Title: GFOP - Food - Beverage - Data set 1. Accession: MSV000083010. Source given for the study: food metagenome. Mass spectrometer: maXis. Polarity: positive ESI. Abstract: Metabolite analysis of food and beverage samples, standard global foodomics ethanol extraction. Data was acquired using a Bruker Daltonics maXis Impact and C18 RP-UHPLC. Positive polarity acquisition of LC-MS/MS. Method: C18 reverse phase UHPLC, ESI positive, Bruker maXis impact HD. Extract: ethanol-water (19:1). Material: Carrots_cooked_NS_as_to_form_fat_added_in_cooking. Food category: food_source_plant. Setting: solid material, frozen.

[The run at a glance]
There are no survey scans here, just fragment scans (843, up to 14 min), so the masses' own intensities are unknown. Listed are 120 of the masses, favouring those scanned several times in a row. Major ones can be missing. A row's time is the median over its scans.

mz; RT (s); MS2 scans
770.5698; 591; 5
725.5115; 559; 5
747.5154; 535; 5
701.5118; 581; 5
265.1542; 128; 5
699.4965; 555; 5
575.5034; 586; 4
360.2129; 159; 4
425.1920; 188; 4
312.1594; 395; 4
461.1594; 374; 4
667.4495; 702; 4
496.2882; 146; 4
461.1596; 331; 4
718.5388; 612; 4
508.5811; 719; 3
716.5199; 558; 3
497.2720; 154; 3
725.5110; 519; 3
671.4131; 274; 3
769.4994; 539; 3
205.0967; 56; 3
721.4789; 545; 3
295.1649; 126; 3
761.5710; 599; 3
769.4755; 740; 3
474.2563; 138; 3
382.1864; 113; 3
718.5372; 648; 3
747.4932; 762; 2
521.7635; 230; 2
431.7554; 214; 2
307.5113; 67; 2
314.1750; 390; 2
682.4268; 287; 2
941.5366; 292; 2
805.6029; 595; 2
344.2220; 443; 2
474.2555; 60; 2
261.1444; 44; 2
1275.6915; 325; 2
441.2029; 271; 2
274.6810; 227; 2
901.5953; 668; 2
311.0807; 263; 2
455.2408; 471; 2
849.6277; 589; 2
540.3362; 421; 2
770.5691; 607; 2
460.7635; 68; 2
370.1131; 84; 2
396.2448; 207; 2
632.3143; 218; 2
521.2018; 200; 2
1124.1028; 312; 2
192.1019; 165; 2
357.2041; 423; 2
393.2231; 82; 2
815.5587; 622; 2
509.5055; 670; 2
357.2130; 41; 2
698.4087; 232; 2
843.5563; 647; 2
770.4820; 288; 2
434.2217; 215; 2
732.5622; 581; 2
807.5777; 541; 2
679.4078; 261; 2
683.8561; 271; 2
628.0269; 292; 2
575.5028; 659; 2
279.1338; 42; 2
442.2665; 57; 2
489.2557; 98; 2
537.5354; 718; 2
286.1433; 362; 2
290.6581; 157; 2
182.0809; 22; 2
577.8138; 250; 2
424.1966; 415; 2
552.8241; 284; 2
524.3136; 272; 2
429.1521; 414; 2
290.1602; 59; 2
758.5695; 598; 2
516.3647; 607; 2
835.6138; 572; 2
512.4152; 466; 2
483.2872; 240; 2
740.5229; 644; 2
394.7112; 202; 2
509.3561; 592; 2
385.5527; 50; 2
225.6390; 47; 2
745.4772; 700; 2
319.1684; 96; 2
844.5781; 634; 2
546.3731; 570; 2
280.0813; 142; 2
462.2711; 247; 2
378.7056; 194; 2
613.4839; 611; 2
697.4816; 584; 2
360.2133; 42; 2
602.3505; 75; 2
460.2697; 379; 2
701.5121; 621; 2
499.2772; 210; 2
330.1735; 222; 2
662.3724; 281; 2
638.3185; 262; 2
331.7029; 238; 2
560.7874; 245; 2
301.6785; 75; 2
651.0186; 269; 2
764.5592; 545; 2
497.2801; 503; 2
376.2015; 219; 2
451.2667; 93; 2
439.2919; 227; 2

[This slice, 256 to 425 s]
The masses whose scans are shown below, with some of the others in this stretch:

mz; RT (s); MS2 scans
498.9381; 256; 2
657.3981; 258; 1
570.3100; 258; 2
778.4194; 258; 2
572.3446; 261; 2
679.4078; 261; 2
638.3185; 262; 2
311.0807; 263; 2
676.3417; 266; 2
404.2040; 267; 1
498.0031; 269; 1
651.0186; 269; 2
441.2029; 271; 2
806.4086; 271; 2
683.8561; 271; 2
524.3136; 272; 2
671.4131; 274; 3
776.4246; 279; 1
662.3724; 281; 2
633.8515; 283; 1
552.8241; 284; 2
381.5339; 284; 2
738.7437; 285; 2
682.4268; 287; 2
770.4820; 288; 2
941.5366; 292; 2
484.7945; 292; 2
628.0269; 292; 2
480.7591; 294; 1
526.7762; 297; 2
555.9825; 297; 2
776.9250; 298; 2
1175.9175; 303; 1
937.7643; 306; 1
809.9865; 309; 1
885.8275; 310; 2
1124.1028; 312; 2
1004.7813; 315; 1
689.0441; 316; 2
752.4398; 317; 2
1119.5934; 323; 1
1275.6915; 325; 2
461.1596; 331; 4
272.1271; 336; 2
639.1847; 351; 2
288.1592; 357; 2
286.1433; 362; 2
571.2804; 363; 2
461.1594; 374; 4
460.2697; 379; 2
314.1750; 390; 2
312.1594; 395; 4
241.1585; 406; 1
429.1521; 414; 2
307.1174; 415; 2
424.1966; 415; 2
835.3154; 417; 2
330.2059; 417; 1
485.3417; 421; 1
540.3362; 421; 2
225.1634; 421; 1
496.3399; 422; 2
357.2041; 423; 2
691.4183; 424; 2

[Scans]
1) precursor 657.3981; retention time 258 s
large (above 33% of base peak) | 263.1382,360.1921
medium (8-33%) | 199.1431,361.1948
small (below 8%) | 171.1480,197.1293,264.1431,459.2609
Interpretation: [M+H]+ of C34H52N6O7; probably CC(C)C(N)C(=O)NC(C(=O)NC(C(=O)N1CCCC1C(=O)N1CCCC1C(=O)NC(Cc1ccccc1)C(=O)O)C(C)C)C(C)C or a near isomer. Likely class: Polypeptides.
Fragment ions:
- 171.1480 = C9H19N2O+
- 199.1431 = C10H19N2O2+
- 263.1382 = C14H19N2O3+
- 360.1921 = C19H26N3O4+
- 459.2609 = C24H35N4O5+

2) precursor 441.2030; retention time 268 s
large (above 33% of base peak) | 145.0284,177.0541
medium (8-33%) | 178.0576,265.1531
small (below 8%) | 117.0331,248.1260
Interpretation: Tentative: Diferuloyl putrescine (C24H28N2O6, [M+H]+), COc1cc(C=CC(=O)NCCCCNC(=O)C=Cc2ccc(O)c(OC)c2)ccc1O, or a close isomer.
Fragment ions:
- 117.0331 = C8H5O+
- 145.0284 = C9H5O2+
- 177.0541 = C10H9O3+
- 265.1531 = C14H21N2O3+

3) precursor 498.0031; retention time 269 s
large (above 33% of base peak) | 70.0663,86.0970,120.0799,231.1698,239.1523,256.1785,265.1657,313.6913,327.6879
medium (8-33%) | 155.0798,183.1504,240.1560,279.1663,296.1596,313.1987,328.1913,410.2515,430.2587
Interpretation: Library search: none. No confident formula. Small ions: 120.0799 C8H10N+, 86.0970 C5H12N+. Often a marker: 120.0799 (phenylalanine immonium), 86.0970 (leucine or isoleucine immonium); isomers are possible.

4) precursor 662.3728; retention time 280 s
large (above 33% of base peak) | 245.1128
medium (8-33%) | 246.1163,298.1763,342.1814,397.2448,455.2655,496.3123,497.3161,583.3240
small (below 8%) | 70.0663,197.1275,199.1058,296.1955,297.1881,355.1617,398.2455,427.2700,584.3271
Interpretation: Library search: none. No confident formula.

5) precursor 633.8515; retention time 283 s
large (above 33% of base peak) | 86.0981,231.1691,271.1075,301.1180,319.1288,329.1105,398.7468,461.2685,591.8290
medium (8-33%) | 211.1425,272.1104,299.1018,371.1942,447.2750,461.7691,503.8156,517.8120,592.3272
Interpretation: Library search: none. No confident formula.

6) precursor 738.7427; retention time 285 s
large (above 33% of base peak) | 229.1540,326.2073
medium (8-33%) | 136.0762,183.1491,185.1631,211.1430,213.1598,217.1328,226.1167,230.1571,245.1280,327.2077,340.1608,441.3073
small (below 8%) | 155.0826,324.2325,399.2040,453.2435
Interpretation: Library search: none. No confident formula. Small ions: 136.0762 C8H10NO+. Often a marker: 136.0762 (tyrosine immonium); isomers are possible.

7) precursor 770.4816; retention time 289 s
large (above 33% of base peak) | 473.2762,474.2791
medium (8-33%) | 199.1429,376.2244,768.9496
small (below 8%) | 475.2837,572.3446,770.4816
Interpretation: Ion C40H64N7O8+, likely [M+H]+ of C40H63N7O8; structure open. Likely class: Polypeptides.
Ranked candidates for C40H63N7O8 [M+H]+:
- 0.15 CC(C)CC(NC(=O)C(Cc1ccccc1)NC(=O)C1CCCN1C(=O)C1CCCN1C(=O)C(NC(=O)C(NC(=O)C(N)C(C)C)C(C)C)C(C)C)C(=O)O (in silico)
- 0.85 not listed
Fragment ions:
- 199.1429 = C10H19N2O2+
- 572.3446 = C30H46N5O6+
- 770.4816 = C40H64N7O8+ (precursor)

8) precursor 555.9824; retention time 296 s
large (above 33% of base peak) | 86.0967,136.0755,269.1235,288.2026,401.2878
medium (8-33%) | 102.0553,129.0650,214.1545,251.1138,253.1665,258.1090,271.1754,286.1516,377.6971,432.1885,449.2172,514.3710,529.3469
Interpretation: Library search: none. No confident formula. Small ions: 129.0650 C5H9N2O2+, 102.0553 C4H8NO2+, 86.0967 C5H12N+. Often a marker: 86.0967 (leucine or isoleucine immonium); isomers are possible.

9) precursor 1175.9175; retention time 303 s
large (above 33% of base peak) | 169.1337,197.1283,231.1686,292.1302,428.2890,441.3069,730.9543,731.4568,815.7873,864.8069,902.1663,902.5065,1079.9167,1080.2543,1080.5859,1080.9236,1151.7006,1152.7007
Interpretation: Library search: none. No confident formula. Small ions: 169.1337 C9H17N2O+.

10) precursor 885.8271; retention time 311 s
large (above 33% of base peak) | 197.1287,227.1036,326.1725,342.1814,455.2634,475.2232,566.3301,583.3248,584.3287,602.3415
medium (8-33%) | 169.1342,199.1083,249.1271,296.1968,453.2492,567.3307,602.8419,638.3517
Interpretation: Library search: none. No confident formula. Small ions: 169.1342 C9H17N2O+.

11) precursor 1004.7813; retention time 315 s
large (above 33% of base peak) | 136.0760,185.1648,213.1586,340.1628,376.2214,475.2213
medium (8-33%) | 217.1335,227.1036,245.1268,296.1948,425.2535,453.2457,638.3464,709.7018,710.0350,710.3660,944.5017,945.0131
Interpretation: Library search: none. No confident formula. Small ions: 136.0760 C8H10NO+. Often a marker: 136.0760 (tyrosine immonium); isomers are possible.

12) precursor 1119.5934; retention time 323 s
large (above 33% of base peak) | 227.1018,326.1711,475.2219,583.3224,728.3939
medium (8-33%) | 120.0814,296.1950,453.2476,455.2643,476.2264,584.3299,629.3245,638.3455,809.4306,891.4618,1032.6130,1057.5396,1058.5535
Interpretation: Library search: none. No confident formula. Small ions: 120.0814 C8H10N+. Often a marker: 120.0814 (phenylalanine immonium); isomers are possible.

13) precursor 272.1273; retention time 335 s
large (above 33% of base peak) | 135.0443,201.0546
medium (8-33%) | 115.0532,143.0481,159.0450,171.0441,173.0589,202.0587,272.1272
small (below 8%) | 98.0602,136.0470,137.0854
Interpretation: C16H17NO3, seen as [M+H]+. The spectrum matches Piperyline, O1COc2cc(C=CC=CC(=O)N3CCCC3)ccc21 (MSI level 2).
Fragment ions:
- 98.0602 = C5H8NO+ (*C(=O)N1CCCC1)
- 115.0532 = C9H7+
- 135.0443 = C8H7O2+
- 143.0481 = C10H7O+
- 171.0441 = C11H7O2+
- 173.0589 = C11H9O2+ (*C=CC=Cc1ccc2c(c1)OCO2)
- 201.0546 = C12H9O3+ (*C(=O)C=CC=Cc1ccc2c(c1)OCO2)
- 272.1272 = C16H18NO3+ (precursor)

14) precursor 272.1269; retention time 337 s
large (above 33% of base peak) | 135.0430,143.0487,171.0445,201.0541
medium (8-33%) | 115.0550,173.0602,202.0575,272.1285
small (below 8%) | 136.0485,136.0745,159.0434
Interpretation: Piperyline, C16H17NO3, [M+H]+, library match (level 2). SMILES O=C(C=CC=Cc1ccc2c(c1)OCO2)N1CCCC1.
Fragment ions:
- 135.0430 = C8H7O2+
- 136.0745 = C8H10NO+
- 143.0487 = C10H7O+
- 159.0434 = C10H7O2+
- 171.0445 = C11H7O2+
- 173.0602 = C11H9O2+ (*C=CC=Cc1ccc2c(c1)OCO2)
- 201.0541 = C12H9O3+ (*C(=O)C=CC=Cc1ccc2c(c1)OCO2)
- 272.1285 = C16H18NO3+ (precursor)

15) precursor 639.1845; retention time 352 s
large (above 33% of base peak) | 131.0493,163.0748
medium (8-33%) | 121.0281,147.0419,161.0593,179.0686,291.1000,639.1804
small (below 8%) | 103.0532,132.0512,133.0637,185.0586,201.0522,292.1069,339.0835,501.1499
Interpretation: Ion C34H32NaO11+, likely [M+Na]+ of C34H32O11; structure open. Likely class: Furanoid lignans.
Ranked candidates for C34H32O11 [M+Na]+:
- 0.16 COc1cc(C(O)C(COC(=O)c2ccc(O)cc2)Oc2ccc(C=CCOC(=O)c3ccc(O)cc3)cc2OC)ccc1O (in silico)
- 0.08 COc1ccc(C(O)C(COC(=O)c2ccc(O)cc2)Oc2ccc(C=CCOC(=O)c3ccc(O)cc3)cc2OC)cc1O (in silico)
- 0.76 not listed
Fragment ions:
- 103.0532 = C8H7+
- 121.0281 = C7H5O2+
- 131.0493 = C9H7O+
- 133.0637 = C9H9O+
- 147.0419 = C7H8NaO2+
- 161.0593 = C10H9O2+
- 163.0748 = C10H11O2+
- 185.0586 = C12H9O2+
- 201.0522 = C10H10NaO3+
- 501.1499 = C27H26NaO8+
- 639.1804 = C34H32NaO11+ (precursor)

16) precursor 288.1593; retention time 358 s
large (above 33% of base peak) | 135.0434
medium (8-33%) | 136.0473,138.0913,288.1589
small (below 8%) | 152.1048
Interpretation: [M+H]+ of Piperanine (C17H21NO3); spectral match. O=C(C=CCCc1ccc2c(c1)OCO2)N1CCCCC1.
Fragment ions:
- 135.0434 = C8H7O2+ methylenedioxybenzyl or methoxybenzoyl
- 138.0913 = C8H12NO+ (*C=CC(=O)N1CCCCC1)
- 288.1589 = C17H22NO3+ (precursor)

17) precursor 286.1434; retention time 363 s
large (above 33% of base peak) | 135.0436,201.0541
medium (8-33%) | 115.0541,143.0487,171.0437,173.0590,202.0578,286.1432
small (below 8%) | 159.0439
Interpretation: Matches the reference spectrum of Piperine. Formula C17H19NO3, ion [M+H]+, structure O=C(C=CC=Cc1ccc2c(c1)OCO2)N1CCCCC1. Compound class: Alkaloids and derivatives.
Fragment ions:
- 115.0541 = C9H7+
- 135.0436 = C8H7O2+
- 143.0487 = C10H7O+
- 159.0439 = C10H7O2+
- 171.0437 = C11H7O2+
- 173.0590 = C11H9O2+ (*C=CC=Cc1ccc2c(c1)OCO2)
- 201.0541 = C12H9O3+ (*C(=O)C=CC=Cc1ccc2c(c1)OCO2)
- 286.1432 = C17H20NO3+ (precursor)

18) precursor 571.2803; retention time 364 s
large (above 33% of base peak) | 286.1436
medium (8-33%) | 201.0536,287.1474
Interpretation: Elutes with scan 17, and together they fit one molecule, C17H19NO3, as [M+H]+ there and [2M+H]+ here. That would make the ion C34H39N2O6+.
Fragment ions:
- 201.0536 = C12H9O3+
- 286.1436 = C17H20NO3+

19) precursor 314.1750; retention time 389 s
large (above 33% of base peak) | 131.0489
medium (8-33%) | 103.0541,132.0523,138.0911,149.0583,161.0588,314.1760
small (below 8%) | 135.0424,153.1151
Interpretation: Ion formula C19H24NO3+; adduct and structure open. Likely class: Benzodioxoles.
Fragment ions:
- 103.0541 = C8H7+
- 131.0489 = C9H7O+
- 138.0911 = C8H12NO+
- 161.0588 = C10H9O2+
- 314.1760 = C19H24NO3+ (precursor)

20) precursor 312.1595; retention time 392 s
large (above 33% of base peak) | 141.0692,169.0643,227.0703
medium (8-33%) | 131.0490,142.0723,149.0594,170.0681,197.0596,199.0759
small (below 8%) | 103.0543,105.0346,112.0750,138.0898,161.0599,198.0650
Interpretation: Ion formula C19H22NO3+; adduct and structure open.
Fragment ions:
- 103.0543 = C8H7+
- 112.0750 = C6H10NO+
- 131.0490 = C9H7O+
- 141.0692 = C11H9+
- 149.0594 = C9H9O2+
- 161.0599 = C10H9O2+
- 169.0643 = C12H9O+
- 197.0596 = C13H9O2+
- 199.0759 = C13H11O2+
- 227.0703 = C14H11O3+

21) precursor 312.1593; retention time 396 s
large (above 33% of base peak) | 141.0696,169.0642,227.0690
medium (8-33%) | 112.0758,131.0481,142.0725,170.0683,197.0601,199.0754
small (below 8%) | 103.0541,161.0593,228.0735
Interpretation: Ion formula C19H22NO3+; adduct and structure open. Likely class: Benzodioxoles.
Fragment ions:
- 103.0541 = C8H7+
- 112.0758 = C6H10NO+
- 131.0481 = C9H7O+
- 141.0696 = C11H9+
- 161.0593 = C10H9O2+
- 169.0642 = C12H9O+
- 197.0601 = C13H9O2+
- 199.0754 = C13H11O2+
- 227.0690 = C14H11O3+

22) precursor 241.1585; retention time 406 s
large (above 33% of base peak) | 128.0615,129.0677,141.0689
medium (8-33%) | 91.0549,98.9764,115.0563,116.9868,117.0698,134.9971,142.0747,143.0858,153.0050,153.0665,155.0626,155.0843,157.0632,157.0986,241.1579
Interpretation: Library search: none. No confident formula. Small ions: 143.0858 C11H11+, 141.0689 C11H9+, 117.0698 C9H9+, 91.0549 C7H7+. Often a marker: 91.0549 (benzyl or tropylium); isomers are possible.

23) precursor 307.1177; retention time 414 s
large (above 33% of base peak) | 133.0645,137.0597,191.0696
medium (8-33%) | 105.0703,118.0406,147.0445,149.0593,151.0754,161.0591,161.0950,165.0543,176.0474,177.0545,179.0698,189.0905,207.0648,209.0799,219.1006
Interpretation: Ion formula C16H19O6+; adduct and structure open.
Fragment ions:
- 105.0703 = C8H9+
- 118.0406 = C8H6O+•
- 133.0645 = C9H9O+
- 137.0597 = C8H9O2+
- 147.0445 = C9H7O2+
- 149.0593 = C9H9O2+
- 151.0754 = C9H11O2+
- 161.0591 = C10H9O2+
- 161.0950 = C11H13O+
- 165.0543 = C9H9O3+
- 176.0474 = C10H8O3+•
- 177.0545 = C10H9O3+
- 179.0698 = C10H11O3+
- 189.0905 = C12H13O2+
- 191.0696 = C11H11O3+
- 207.0648 = C11H11O4+
- 209.0799 = C11H13O4+
- 219.1006 = C13H15O3+

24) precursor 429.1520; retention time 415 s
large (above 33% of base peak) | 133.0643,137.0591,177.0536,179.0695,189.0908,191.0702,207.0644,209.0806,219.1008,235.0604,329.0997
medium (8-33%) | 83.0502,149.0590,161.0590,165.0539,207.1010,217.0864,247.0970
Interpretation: Tentatively CC=C(C)C(=O)OC(c1cc(OC)c2c(c1)OCO2)C(C)OC(=O)C1(C)OC1C or a related isomer (C21H26O8, [M+Na]+). Likely class: Benzodioxoles.
Ranked candidates for C21H26O8 [M+Na]+:
- 0.19 CC=C(C)C(=O)OC(c1cc(OC)c2c(c1)OCO2)C(C)OC(=O)C1(C)OC1C
- 0.14 COc1cc(C(OC(=O)C=C(C)C)C(C)OC(=O)C2(C)OC2C)cc2c1OCO2
- 0.67 not listed
Fragment ions:
- 133.0643 = C9H9O+
- 137.0591 = C8H9O2+
- 149.0590 = C9H9O2+
- 161.0590 = C10H9O2+
- 165.0539 = C9H9O3+
- 177.0536 = C10H9O3+
- 179.0695 = C10H11O3+
- 189.0908 = C12H13O2+
- 191.0702 = C11H11O3+
- 207.0644 = C11H11O4+
- 207.1010 = C12H15O3+
- 209.0806 = C11H13O4+
- 217.0864 = C13H13O3+
- 219.1008 = C13H15O3+
- 235.0604 = C12H11O5+
- 247.0970 = C14H15O4+

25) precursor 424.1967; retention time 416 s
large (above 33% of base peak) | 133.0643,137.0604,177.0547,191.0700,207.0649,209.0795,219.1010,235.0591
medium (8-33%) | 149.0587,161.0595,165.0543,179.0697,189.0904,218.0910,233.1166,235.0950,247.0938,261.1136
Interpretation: Appears at about the same time as scan 24, and the two masses fit one molecule, C21H26O8, as [M+Na]+ there and [M+NH4]+ here. So this ion is probably C21H30NO8+.
Fragment ions:
- 133.0643 = C9H9O+
- 149.0587 = C9H9O2+
- 161.0595 = C10H9O2+
- 165.0543 = C9H9O3+
- 177.0547 = C10H9O3+
- 179.0697 = C10H11O3+
- 189.0904 = C12H13O2+
- 191.0700 = C11H11O3+
- 207.0649 = C11H11O4+
- 209.0795 = C11H13O4+
- 219.1010 = C13H15O3+
- 233.1166 = C14H17O3+
- 235.0591 = C12H11O5+
- 235.0950 = C13H15O4+
- 261.1136 = C18H15NO+•

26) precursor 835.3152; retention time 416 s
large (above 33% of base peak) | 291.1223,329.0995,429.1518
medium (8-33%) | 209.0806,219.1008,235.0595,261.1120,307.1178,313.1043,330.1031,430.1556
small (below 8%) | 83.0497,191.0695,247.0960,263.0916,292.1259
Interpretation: Appears at about the same time as scan 24, and the two masses fit one molecule, C21H26O8, as [M+Na]+ there and [2M+Na]+ here. The ion is then C42H52NaO16+.
Fragment ions:
- 83.0497 = C5H7O+
- 191.0695 = C11H11O3+
- 209.0806 = C11H13O4+
- 219.1008 = C13H15O3+
- 235.0595 = C12H11O5+
- 247.0960 = C14H15O4+
- 261.1120 = C15H17O4+
- 263.0916 = C14H15O5+
- 291.1223 = C16H19O5+
- 307.1178 = C16H19O6+
- 313.1043 = C16H18NaO5+

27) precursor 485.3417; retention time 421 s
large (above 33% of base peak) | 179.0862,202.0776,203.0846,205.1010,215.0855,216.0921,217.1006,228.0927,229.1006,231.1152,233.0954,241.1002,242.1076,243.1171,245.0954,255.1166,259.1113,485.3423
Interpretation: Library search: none. Ranked ion formulas (unconfirmed): C34H45O2+, score 0.75. Assuming C34H45O2+: assigned product ions: 259.1113 C19H15O+, 255.1166 C20H15+, 245.0954 C18H13O+, 243.1171 C19H15+, 241.1002 C19H13+, 233.0954 C17H13O+, 231.1152 C18H15+, 229.1006 C18H13+, 217.1006 C17H13+, 215.0855 C17H11+, 205.1010 C16H13+, 203.0846 C16H11+, 179.0862 C14H11+.

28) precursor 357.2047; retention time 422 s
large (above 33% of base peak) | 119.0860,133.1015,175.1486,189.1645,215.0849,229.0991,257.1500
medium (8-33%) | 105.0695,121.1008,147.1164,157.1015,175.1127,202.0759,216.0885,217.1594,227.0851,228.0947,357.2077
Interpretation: Ion C20H30NaO4+, likely [M+Na]+ of C20H30O4; structure open.
Ranked candidates for C20H30O4 [M+Na]+:
- 0.17 Crispanone, CC=C(C)C(=O)OC1C=C(C)CCC2(O)C(C(C)C)CC(=O)C12C
- 0.07 Lapidine, CC=C(C)C(=O)OC1CC(C)=CC(=O)C2(C)CCC(O)(C(C)C)C12
- 0.05 C=CC(C)(O)C=CC=C(C)C(CC1OC1(C)C)OC(=O)C(C)=CC
- 0.71 not listed
Fragment ions:
- 105.0695 = C8H9+
- 119.0860 = C9H11+
- 121.1008 = C9H13+
- 133.1015 = C10H13+
- 147.1164 = C11H15+
- 157.1015 = C12H13+
- 175.1486 = C13H19+
- 189.1645 = C14H21+
- 217.1594 = C15H21O+
- 257.1500 = C15H22NaO2+

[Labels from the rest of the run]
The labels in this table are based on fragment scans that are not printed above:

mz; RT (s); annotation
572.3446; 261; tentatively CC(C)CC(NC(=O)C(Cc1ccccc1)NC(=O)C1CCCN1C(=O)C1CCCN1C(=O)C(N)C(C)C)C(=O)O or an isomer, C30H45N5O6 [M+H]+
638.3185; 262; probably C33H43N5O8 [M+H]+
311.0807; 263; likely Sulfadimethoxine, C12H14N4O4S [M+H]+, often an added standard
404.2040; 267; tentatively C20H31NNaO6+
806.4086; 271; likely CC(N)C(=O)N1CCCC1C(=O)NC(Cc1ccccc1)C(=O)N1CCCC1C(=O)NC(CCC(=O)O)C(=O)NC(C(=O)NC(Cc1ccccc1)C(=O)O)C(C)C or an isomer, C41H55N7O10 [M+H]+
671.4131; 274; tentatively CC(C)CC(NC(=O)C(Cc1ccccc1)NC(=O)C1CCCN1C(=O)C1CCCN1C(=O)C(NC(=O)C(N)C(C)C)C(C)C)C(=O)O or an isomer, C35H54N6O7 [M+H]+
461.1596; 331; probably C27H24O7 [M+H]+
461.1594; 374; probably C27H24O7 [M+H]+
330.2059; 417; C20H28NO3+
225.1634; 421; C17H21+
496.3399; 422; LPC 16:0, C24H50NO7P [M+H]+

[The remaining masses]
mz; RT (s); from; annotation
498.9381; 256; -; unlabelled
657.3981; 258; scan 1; likely CC(C)C(N)C(=O)NC(C(=O)NC(C(=O)N1CCCC1C(=O)N1CCCC1C(=O)NC(Cc1ccccc1)C(=O)O)C(C)C)C(C)C or an isomer, C34H52N6O7 [M+H]+
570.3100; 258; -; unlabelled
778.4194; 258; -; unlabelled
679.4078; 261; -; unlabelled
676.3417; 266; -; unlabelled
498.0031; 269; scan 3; unlabelled
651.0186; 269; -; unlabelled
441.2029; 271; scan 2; tentatively Diferuloyl putrescine or an isomer, C24H28N2O6 [M+H]+
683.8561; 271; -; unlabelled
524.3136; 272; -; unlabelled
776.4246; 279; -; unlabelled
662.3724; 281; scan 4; unlabelled
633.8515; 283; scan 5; unlabelled
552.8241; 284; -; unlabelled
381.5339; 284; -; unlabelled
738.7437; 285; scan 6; unlabelled
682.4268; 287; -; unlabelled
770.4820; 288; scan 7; probably C40H63N7O8 [M+H]+
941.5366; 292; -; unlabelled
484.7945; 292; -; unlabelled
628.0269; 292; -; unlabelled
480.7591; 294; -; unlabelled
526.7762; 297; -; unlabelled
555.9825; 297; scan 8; unlabelled
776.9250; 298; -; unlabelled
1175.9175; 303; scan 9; unlabelled
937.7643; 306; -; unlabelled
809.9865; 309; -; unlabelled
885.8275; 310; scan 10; unlabelled
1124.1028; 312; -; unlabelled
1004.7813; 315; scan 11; unlabelled
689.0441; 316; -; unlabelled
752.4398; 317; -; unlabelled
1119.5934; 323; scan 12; unlabelled
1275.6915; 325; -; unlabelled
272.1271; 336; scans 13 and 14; putatively Piperyline, C16H17NO3 [M+H]+
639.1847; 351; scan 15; probably C34H32O11 [M+Na]+
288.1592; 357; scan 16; putatively Piperanine, C17H21NO3 [M+H]+
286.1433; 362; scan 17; putatively Piperine, C17H19NO3 [M+H]+
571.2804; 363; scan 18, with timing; probably [2M+H]+ of the molecule that gives 286.1433 (putatively Piperine)
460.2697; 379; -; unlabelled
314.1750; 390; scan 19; C19H24NO3+
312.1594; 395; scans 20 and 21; C19H22NO3+
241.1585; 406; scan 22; unlabelled
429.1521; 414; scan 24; tentatively CC=C(C)C(=O)OC(c1cc(OC)c2c(c1)OCO2)C(C)OC(=O)C1(C)OC1C or an isomer, C21H26O8 [M+Na]+
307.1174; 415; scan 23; C16H19O6+
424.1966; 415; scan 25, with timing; probably [M+NH4]+ of the molecule that gives 429.1521 (C21H26O8)
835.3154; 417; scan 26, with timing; probably [2M+Na]+ of the molecule that gives 429.1521 (C21H26O8)
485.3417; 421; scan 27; unlabelled
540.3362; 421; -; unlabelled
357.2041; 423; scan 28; probably C20H30O4 [M+Na]+
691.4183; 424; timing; probably [2M+Na]+ of the molecule that gives 357.2041 (C20H30O4)

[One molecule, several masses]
- At 362 s, 2 masses probably come from one molecule, putatively Piperine (C17H19NO3): 286.1433 [M+H]+ and 571.2804 [2M+H]+.
- At 414 s, 3 masses probably come from one molecule, tentatively CC=C(C)C(=O)OC(c1cc(OC)c2c(c1)OCO2)C(C)OC(=O)C1(C)OC1C or an isomer (C21H26O8): 429.1521 [M+Na]+, 424.1966 [M+NH4]+ and 835.3154 [2M+Na]+.
- At 423 s, 2 masses probably come from one molecule, C20H30O4: 357.2041 [M+Na]+ and 691.4183 [2M+Na]+.